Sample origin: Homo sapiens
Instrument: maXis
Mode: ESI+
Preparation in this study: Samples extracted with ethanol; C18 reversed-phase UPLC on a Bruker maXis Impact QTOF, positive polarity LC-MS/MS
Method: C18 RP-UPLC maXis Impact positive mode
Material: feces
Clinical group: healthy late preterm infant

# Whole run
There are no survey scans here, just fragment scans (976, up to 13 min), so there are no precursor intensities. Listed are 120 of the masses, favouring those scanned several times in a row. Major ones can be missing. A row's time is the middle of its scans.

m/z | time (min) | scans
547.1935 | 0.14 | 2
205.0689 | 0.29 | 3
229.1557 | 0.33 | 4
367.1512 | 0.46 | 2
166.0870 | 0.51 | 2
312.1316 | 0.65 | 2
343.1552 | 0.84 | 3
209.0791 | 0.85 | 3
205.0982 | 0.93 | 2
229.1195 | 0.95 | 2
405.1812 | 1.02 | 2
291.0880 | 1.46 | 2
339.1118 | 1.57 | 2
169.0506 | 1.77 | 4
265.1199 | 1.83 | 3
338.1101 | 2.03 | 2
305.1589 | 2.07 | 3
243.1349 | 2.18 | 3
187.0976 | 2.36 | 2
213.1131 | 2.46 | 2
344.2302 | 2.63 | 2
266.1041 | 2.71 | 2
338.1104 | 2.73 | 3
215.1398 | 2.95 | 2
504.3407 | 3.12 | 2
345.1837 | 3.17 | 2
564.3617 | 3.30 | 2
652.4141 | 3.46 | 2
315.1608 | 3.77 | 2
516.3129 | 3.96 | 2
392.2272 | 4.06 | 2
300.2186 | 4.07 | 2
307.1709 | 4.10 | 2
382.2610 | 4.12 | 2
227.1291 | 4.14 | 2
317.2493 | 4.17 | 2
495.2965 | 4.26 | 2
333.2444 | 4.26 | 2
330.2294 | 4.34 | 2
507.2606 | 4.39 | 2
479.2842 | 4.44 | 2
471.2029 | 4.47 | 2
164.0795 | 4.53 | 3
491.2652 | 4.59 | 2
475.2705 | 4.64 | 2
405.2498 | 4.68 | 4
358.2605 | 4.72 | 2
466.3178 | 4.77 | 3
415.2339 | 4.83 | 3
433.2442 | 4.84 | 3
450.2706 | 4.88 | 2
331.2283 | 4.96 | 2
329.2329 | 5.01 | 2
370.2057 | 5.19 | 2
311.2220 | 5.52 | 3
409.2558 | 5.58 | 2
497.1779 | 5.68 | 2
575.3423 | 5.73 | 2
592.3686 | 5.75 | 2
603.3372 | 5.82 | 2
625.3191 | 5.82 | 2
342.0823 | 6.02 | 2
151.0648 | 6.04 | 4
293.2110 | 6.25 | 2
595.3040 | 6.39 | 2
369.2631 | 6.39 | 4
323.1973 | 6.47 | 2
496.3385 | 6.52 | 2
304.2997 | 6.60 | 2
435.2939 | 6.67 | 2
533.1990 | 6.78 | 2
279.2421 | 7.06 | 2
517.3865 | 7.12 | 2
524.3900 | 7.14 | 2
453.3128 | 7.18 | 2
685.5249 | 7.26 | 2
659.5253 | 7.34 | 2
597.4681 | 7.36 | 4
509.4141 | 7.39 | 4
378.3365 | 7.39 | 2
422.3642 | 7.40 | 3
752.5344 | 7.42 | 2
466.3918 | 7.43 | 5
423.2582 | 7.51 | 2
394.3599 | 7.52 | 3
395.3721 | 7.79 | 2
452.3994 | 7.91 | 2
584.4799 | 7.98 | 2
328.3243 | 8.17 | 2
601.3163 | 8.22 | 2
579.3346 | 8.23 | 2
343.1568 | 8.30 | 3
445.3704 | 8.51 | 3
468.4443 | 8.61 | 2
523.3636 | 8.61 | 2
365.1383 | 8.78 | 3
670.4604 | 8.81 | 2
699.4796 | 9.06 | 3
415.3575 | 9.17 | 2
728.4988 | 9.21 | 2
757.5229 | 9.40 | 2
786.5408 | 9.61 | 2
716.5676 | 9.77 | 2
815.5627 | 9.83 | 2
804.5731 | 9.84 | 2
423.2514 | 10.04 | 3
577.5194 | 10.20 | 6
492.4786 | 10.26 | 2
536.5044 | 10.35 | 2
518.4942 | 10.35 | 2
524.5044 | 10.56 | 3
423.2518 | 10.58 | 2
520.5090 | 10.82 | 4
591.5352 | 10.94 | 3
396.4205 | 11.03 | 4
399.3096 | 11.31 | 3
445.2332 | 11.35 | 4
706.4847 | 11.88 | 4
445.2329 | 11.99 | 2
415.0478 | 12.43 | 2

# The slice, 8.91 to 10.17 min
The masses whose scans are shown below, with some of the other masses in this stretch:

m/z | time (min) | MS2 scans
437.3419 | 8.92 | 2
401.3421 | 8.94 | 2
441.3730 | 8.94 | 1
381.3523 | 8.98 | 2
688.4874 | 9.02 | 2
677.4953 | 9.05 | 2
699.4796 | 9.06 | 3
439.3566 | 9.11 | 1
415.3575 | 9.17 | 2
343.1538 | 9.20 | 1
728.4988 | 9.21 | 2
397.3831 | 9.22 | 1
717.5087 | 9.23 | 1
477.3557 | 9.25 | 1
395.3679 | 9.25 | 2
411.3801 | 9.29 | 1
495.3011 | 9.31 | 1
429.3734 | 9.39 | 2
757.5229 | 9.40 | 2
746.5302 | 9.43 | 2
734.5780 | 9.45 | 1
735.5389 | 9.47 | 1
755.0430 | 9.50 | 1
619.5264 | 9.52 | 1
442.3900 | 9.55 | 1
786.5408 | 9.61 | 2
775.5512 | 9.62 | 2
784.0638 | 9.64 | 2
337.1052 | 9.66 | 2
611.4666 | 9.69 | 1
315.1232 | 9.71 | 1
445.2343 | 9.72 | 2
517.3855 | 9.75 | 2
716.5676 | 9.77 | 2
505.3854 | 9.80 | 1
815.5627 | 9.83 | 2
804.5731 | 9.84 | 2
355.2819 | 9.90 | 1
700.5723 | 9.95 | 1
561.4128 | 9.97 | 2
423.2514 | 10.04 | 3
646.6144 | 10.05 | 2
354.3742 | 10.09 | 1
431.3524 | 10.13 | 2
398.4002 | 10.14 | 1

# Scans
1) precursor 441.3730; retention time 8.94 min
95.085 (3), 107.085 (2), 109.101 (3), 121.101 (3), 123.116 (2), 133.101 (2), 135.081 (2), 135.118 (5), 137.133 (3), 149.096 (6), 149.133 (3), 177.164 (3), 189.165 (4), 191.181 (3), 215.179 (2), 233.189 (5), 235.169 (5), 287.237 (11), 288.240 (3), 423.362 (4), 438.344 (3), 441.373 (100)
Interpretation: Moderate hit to 11-oxo-alpha-amyrin, CC1CCC2(C)CCC3(C)C(=CC(=O)C4C5(C)CCC(O)C(C)(C)C5CCC43C)C2C1C; C30H48O2 as [M+H]+. The formula is firmer than the structure.
Peak formulas, by exact mass:
95.085: C7H11+
107.085: C8H11+
109.101: C8H13+
121.101: C9H13+
123.116: C9H15+
133.101: C10H13+
135.081: C9H11O+
135.118: C10H15+
137.133: C10H17+
149.096: C10H13O+
149.133: C11H17+
177.164: C13H21+
189.165: C14H21+
191.181: C14H23+
215.179: C16H23+
233.189: C16H25O+
235.169: C15H23O2+
287.237: C20H31O+
423.362: C30H47O+
441.373: precursor

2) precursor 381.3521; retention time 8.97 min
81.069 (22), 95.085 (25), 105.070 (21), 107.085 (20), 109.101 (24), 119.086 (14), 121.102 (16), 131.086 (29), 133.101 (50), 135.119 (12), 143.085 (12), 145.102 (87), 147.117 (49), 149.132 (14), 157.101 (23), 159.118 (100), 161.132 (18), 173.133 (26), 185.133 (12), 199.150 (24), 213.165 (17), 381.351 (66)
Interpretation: Ion formula C28H45+; adduct and structure open. Estimated probability 0.97. Class: Steroids and steroid derivatives.
Peak formulas, by exact mass:
81.069: C6H9+
95.085: C7H11+
105.070: C8H9+
107.085: C8H11+
109.101: C8H13+
119.086: C9H11+
121.102: C9H13+
131.086: C10H11+
133.101: C10H13+
143.085: C11H11+
145.102: C11H13+
147.117: C11H15+
149.132: C11H17+
157.101: C12H13+
159.118: C12H15+
161.132: C12H17+
173.133: C13H17+
185.133: C14H17+
199.150: C15H19+
213.165: C16H21+
381.351: precursor

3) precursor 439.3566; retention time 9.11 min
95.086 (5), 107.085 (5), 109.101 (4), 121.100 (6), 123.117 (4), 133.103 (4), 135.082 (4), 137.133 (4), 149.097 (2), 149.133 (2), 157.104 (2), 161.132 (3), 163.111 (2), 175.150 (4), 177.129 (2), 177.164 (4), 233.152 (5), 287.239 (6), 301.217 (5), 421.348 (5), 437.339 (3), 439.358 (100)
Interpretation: Ion C30H47O2+, likely [M+H]+ of C30H46O2; structure open. Estimated probability 0.82. Class: Prenol lipids.
Peak formulas, by exact mass:
95.086: C7H11+
107.085: C8H11+
109.101: C8H13+
121.100: C9H13+
123.117: C9H15+
133.103: C10H13+
135.082: C9H11O+
137.133: C10H17+
149.097: C10H13O+
149.133: C11H17+
161.132: C12H17+
163.111: C11H15O+
175.150: C13H19+
177.129: C12H17O+
177.164: C13H21+
233.152: C15H21O2+
287.239: C20H31O+
301.217: C20H29O2+
421.348: C30H45O+
439.358: precursor

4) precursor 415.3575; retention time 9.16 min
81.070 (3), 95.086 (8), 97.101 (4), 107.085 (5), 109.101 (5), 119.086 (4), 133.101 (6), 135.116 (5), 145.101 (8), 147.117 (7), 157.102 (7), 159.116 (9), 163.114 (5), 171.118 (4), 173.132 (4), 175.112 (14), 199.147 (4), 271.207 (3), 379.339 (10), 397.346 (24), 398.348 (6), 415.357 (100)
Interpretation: Ion C28H47O2+, likely [M+H]+ of C28H46O2; structure open. Estimated probability 0.82. Class: Steroids and steroid derivatives.
Peak formulas, by exact mass:
81.070: C6H9+
95.086: C7H11+
97.101: C7H13+
107.085: C8H11+
109.101: C8H13+
119.086: C9H11+
133.101: C10H13+
135.116: C10H15+
145.101: C11H13+
147.117: C11H15+
157.102: C12H13+
159.116: C12H15+
163.114: C11H15O+
171.118: C13H15+
173.132: C13H17+
175.112: C12H15O+
199.147: C15H19+
271.207: C19H27O+
379.339: C28H43+
397.346: C28H45O+
415.357: precursor
Structure candidates for C28H46O2 [M+H]+, most likely first:
CC(C)C(C)CCC(C)C1CCC2C3C(C=O)=C4CC(O)CCC4(C)C3CCC12C (0.17)
7-Ketocampesterol, CC(C)C(C)CCC(C)C1CCC2C3C(=O)C=C4CC(O)CCC4(C)C3CCC12C (0.12)
CCC(CCCC1CCC2C3C(=O)C=C4CC(O)CCC4(C)C3CCC12C)C(C)C (0.03)
not listed (0.68)

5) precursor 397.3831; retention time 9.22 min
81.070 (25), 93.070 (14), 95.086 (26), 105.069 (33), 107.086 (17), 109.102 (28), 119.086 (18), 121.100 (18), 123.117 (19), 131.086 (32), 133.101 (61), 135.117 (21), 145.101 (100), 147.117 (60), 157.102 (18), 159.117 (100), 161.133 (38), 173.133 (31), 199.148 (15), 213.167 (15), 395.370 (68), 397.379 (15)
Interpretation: Ion formula probably C29H49+. A better scan would help confirm this. Estimated probability 0.67.
Peak formulas, by exact mass:
81.070: C6H9+
93.070: C7H9+
95.086: C7H11+
105.069: C8H9+
107.086: C8H11+
109.102: C8H13+
119.086: C9H11+
121.100: C9H13+
123.117: C9H15+
131.086: C10H11+
133.101: C10H13+
135.117: C10H15+
145.101: C11H13+
147.117: C11H15+
157.102: C12H13+
159.117: C12H15+
161.133: C12H17+
173.133: C13H17+
199.148: C15H19+

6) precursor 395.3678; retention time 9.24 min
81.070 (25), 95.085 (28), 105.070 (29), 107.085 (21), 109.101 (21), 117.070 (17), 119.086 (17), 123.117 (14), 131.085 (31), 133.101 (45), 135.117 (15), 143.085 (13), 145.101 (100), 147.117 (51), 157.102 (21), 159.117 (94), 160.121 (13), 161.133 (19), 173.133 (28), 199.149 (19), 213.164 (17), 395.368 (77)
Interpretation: Ion formula probably C29H47+. Estimated probability 0.88. Class: Steroids and steroid derivatives.
Peak formulas, by exact mass:
81.070: C6H9+
95.085: C7H11+
105.070: C8H9+
107.085: C8H11+
109.101: C8H13+
117.070: C9H9+
119.086: C9H11+
123.117: C9H15+
131.085: C10H11+
133.101: C10H13+
135.117: C10H15+
143.085: C11H11+
145.101: C11H13+
147.117: C11H15+
157.102: C12H13+
159.117: C12H15+
161.133: C12H17+
173.133: C13H17+
199.149: C15H19+
213.164: C16H21+
395.368: precursor
Structure candidates, most likely first:
Ikshusterol, CCC(CCC(C)C1CCC2C3C(O)C=C4CC(O)CCC4(C)C3CCC12C)C(C)C as [M+H-2H2O]+ (0.19)
Stigmast-4-ene-3,6-diol, CCC(CCC(C)C1CCC2C3CC(O)C4=CC(O)CCC4(C)C3CCC12C)C(C)C as [M+H-2H2O]+ (0.04)
CCC(CCC(C)C1CCC2C3C=CC4=CC=CCC4(C)C3CCC12C)C(C)C as [M+H]+ (0.04)
not listed (0.73)

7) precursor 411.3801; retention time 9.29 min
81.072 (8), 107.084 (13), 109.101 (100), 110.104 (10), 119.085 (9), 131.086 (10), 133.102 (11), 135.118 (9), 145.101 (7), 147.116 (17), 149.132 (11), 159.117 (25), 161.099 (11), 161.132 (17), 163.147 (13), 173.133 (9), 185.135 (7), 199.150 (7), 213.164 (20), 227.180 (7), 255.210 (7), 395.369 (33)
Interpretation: Small ions: 135.118 C10H15+, 133.102 C10H13+.

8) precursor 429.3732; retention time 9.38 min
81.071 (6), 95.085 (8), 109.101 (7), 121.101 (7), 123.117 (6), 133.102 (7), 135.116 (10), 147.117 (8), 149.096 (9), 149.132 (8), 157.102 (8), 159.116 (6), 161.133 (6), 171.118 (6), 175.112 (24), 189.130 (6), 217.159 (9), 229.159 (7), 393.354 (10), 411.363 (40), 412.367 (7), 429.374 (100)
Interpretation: Ion C29H49O2+, likely [M+H]+ of C29H48O2; structure open. Estimated probability 0.78.
Peak formulas, by exact mass:
81.071: C6H9+
95.085: C7H11+
109.101: C8H13+
121.101: C9H13+
123.117: C9H15+
133.102: C10H13+
135.116: C10H15+
147.117: C11H15+
149.096: C10H13O+
149.132: C11H17+
157.102: C12H13+
159.116: C12H15+
161.133: C12H17+
171.118: C13H15+
175.112: C12H15O+
189.130: C13H17O+
217.159: C15H21O+
229.159: C16H21O+
393.354: C29H45+
411.363: C29H47O+
429.374: precursor
Structure candidates for C29H48O2 [M+H]+, most likely first:
CCC(CCC(C)C1CCC2C3C(=O)C=C4CC(O)CCC4(C)C3CCC12C)C(C)C (0.12)
CCC(CCC(C)C1CCC2C3C(C=O)=C4CC(O)CCC4(C)C3CCC12C)C(C)C (0.08)
Stigmastane-3,6-dione, CCC(CCC(C)C1CCC2C3CC(=O)C4CC(=O)CCC4(C)C3CCC12C)C(C)C (0.04)
not listed (0.76)

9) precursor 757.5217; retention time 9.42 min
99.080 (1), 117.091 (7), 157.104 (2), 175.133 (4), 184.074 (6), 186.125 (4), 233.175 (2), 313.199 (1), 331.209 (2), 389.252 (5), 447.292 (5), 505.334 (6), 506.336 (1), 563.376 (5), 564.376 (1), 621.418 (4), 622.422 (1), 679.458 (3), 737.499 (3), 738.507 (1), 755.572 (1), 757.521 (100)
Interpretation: Ion formula probably C42H75N2NaO6P+. This ion alone may not settle the call. Estimated probability 0.81.
Peak formulas, by exact mass:
99.080: C6H11O+
117.091: C6H13O2+
175.133: C9H19O3+
186.125: C11H17NNa+
564.376: C30H56NNaO5P+
757.521: precursor

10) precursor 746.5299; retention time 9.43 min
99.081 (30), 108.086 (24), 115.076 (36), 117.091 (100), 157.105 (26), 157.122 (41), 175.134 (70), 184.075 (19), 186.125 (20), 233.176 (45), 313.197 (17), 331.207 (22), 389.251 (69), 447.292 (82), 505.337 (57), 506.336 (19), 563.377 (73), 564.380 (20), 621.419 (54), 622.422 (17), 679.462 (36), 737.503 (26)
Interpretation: Ranked ion formulas (unconfirmed): C40H77NO9P+ 0.08.

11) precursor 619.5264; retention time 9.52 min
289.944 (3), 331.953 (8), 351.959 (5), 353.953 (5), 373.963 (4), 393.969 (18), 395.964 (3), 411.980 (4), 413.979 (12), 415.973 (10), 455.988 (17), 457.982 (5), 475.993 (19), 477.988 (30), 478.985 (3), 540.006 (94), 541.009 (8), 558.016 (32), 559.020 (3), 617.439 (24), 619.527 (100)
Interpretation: Ion formula probably C39H71O5+. Some main peaks are unassigned, so the spectrum may be mixed.

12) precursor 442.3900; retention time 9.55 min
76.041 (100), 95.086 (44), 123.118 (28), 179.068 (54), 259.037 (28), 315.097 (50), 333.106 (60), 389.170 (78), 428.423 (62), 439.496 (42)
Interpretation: Ion formula probably C26H52NO4+. A better scan would help confirm this. Some main peaks are unassigned, so the spectrum may be mixed.

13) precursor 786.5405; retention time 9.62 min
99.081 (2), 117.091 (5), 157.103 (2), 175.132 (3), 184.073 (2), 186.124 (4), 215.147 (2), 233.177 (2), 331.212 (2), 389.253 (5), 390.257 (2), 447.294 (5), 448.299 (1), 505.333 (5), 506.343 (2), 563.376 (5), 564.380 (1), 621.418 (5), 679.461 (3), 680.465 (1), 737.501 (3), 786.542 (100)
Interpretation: Ion formula probably C44H78NNaO7P+. This ion alone may not settle the call.

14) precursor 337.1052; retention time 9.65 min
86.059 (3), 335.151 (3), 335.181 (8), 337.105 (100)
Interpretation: Ion formula probably C18H18NaO5+. A better scan would help confirm this.

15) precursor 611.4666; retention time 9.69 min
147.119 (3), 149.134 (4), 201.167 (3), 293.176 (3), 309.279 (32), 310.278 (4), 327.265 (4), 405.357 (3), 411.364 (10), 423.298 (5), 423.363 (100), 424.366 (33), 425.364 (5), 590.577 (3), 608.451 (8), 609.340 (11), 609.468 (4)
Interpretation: Ion C39H63O5+, likely [M+H]+ of C39H62O5; structure open. Estimated probability 0.84. Class: Prenol lipids.
Peak formulas, by exact mass:
309.279: C20H37O2+
411.364: C29H47O+
423.363: C30H47O+
425.364: C26H49O4+

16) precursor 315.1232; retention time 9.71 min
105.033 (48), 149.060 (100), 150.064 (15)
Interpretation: Likely Diethylene glycol dibenzoate, O=C(OCCOCCOC(=O)c1ccccc1)c1ccccc1 or a close isomer (C18H18O5, [M+H]+). Estimated probability 0.89.
Peak formulas, by exact mass:
105.033: C7H5O+
149.060: C9H9O2+
Structure candidates for C18H18O5 [M+H]+, most likely first:
Diethylene glycol dibenzoate, O=C(OCCOCCOC(=O)c1ccccc1)c1ccccc1 (0.42)
not listed (0.58)

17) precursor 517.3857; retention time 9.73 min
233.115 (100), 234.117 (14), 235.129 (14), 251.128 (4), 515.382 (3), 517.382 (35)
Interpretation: Ion formula probably C30H54NaO5+. Estimated probability 0.67.
Peak formulas, by exact mass:
233.115: C12H18NaO3+
235.129: C12H20NaO3+
517.382: precursor

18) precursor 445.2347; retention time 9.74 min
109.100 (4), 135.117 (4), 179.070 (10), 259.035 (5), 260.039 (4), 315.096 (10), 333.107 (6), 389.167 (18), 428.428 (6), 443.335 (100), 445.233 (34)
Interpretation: Ion formula probably C20H39NaO7P+.

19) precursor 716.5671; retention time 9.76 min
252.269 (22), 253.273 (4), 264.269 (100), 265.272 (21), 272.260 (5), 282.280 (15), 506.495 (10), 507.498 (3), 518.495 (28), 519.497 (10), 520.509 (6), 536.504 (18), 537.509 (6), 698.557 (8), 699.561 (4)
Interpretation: Likely the lipid HexCer 34:1;O3 (C40H77NO9, [M+H]+). Estimated probability 0.71.
Peak formulas, by exact mass:
252.269: C17H34N+
264.269: C18H34N+
272.260: C16H34NO2+
282.280: C18H36NO+
506.495: C33H64NO2+
518.495: C34H64NO2+
520.509: C34H66NO2+
536.504: C34H66NO3+
698.557: C40H76NO8+

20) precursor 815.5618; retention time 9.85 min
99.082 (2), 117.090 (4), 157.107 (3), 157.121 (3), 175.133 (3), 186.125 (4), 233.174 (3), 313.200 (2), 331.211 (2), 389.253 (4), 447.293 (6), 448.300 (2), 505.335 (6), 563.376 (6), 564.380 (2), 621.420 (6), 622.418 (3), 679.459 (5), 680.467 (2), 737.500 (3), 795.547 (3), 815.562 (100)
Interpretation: Ion formula probably C46H81NaO8P+. This ion alone may not settle the call.

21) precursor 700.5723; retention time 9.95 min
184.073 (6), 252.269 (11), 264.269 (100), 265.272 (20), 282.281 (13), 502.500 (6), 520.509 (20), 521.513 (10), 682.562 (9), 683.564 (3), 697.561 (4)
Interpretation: hexosylceramide; HexCer 18:1;O2/16:0; C40H77NO8; [M+H]+. Double-bond positions are not determined.
Peak formulas, by exact mass:
252.269: C17H34N+
264.269: C18H34N+
282.281: C18H36NO+
502.500: C34H64NO+
520.509: C34H66NO2+
682.562: C40H76NO7+

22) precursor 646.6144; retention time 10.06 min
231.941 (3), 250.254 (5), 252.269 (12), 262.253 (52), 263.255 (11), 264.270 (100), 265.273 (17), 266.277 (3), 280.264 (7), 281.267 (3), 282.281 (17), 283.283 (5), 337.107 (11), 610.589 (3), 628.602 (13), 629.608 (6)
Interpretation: Level 3: Cer 42:3;O2 | C42H79NO3 | [M+H]+.
Peak formulas, by exact mass:
250.254: C17H32N+
252.269: C17H34N+
262.253: C18H32N+
264.270: C18H34N+
280.264: C18H34NO+
282.281: C18H36NO+
628.602: C42H78NO2+

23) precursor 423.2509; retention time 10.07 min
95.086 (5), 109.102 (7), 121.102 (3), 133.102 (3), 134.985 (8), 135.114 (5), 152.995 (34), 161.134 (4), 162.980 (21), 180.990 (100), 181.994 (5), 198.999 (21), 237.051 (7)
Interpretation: Tentatively dibutyl 2-dibutoxyphosphorylbutanedioate, CCCCOC(=O)CC(C(=O)OCCCC)P(=O)(OCCCC)OCCCC (C20H39O7P, [M+H]+). Estimated probability 0.62. Class: Organic phosphonic acids and derivatives.
Peak formulas, by exact mass:
95.086: C7H11+
109.102: C8H13+
134.985: C3H4O4P+
152.995: C3H6O5P+
162.980: C4H4O5P+
180.990: C4H6O6P+
198.999: C4H8O7P+
237.051: C8H14O6P+
Structure candidates for C20H39O7P [M+H]+, most likely first:
dibutyl 2-dibutoxyphosphorylbutanedioate, CCCCOC(=O)CC(C(=O)OCCCC)P(=O)(OCCCC)OCCCC (0.62)
not listed (0.38)

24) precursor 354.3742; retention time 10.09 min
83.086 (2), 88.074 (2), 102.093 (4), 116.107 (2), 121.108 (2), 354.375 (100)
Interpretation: Ion C23H48NO+, likely [M+H]+ of C23H47NO; structure open. A better scan would help confirm this. Estimated probability 0.85.
Peak formulas, by exact mass:
83.086: C6H11+
88.074: C4H10NO+
102.093: C5H12NO+
116.107: C6H14NO+
354.375: precursor

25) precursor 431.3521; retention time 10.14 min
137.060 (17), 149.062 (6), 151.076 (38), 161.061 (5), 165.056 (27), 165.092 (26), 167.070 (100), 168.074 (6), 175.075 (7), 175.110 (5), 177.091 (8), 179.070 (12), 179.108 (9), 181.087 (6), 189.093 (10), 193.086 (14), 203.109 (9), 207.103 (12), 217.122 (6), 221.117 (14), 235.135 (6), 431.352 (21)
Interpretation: Ion C28H47O3+, likely [M+H]+ of C28H46O3; structure open. Estimated probability 0.72.
Peak formulas, by exact mass:
137.060: C8H9O2+
151.076: C9H11O2+
161.061: C10H9O2+
165.056: C9H9O3+
165.092: C10H13O2+
167.070: C9H11O3+
175.075: C11H11O2+
177.091: C11H13O2+
179.070: C10H11O3+
179.108: C11H15O2+
181.087: C10H13O3+
189.093: C12H13O2+
193.086: C11H13O3+
203.109: C13H15O2+
207.103: C12H15O3+
217.122: C14H17O2+
221.117: C13H17O3+
235.135: C14H19O3+
431.352: precursor
Structure candidates for C28H46O3 [M+H]+, most likely first:
CC1=C(C)C2=C(CCC(C)(CCCC(C)CCCC(C)CCCC(C)C)O2)C(=O)C1=O (0.11)
CC(=CCC1=C(O)C(C)=C(C)C(=O)C1=O)CCCC(C)CCCC(C)CCCC(C)C (0.06)
Cc1c(O)cc2c(c1C)OC(C)(CCCC(C)CCCC(C)CCCC(C)C)CC2=O (0.05)
Cc1c(O)cc2c(c1C=O)OC(C)(CCCC(C)CCCC(C)CCCC(C)C)CC2 (0.03)
not listed (0.75)

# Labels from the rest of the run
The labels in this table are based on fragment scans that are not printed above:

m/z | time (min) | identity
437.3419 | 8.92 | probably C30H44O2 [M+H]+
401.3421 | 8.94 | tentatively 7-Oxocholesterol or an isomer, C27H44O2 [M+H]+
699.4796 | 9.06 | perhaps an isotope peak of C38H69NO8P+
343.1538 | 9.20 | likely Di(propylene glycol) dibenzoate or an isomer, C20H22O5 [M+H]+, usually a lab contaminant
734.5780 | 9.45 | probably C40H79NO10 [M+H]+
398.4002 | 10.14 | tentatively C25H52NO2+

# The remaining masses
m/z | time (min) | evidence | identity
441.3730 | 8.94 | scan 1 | tentatively 11-oxo-alpha-amyrin or an isomer, C30H48O2 [M+H]+
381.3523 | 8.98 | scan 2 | C28H45+
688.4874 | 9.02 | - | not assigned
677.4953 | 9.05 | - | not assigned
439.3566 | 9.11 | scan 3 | probably C30H46O2 [M+H]+
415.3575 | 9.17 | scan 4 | probably C28H46O2 [M+H]+
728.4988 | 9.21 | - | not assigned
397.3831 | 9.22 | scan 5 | tentatively C29H49+
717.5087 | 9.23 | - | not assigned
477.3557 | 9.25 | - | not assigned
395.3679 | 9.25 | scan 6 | tentatively C29H47+
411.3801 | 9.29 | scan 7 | not assigned
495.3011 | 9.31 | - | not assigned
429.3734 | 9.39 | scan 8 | probably C29H48O2 [M+H]+
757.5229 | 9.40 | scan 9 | tentatively C42H75N2NaO6P+
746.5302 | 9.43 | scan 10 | not assigned
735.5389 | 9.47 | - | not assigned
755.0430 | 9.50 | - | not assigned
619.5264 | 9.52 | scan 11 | tentatively C39H71O5+ (the spectrum may be mixed)
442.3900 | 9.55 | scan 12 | tentatively C26H52NO4+ (the spectrum may be mixed)
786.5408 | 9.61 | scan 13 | tentatively C44H78NNaO7P+
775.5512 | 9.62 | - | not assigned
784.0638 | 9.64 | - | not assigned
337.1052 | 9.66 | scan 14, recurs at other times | tentatively C18H18NaO5+ (perhaps background, or a peak's tail)
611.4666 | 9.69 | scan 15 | probably C39H62O5 [M+H]+
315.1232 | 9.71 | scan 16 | likely Diethylene glycol dibenzoate or an isomer, C18H18O5 [M+H]+, usually a lab contaminant
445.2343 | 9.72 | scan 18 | tentatively C20H39NaO7P+
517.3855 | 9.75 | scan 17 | tentatively C30H54NaO5+
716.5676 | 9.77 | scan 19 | likely HexCer 34:1;O3, C40H77NO9 [M+H]+
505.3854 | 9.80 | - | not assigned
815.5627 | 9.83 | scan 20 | tentatively C46H81NaO8P+
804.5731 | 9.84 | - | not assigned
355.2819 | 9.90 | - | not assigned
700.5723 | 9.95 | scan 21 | HexCer 18:1;O2/16:0, C40H77NO8 [M+H]+
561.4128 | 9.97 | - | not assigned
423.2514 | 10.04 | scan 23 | tentatively dibutyl 2-dibutoxyphosphorylbutanedioate, C20H39O7P [M+H]+, usually a lab contaminant
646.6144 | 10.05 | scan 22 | Cer 42:3;O2, C42H79NO3 [M+H]+
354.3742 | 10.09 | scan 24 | probably C23H47NO [M+H]+
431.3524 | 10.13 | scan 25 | probably C28H46O3 [M+H]+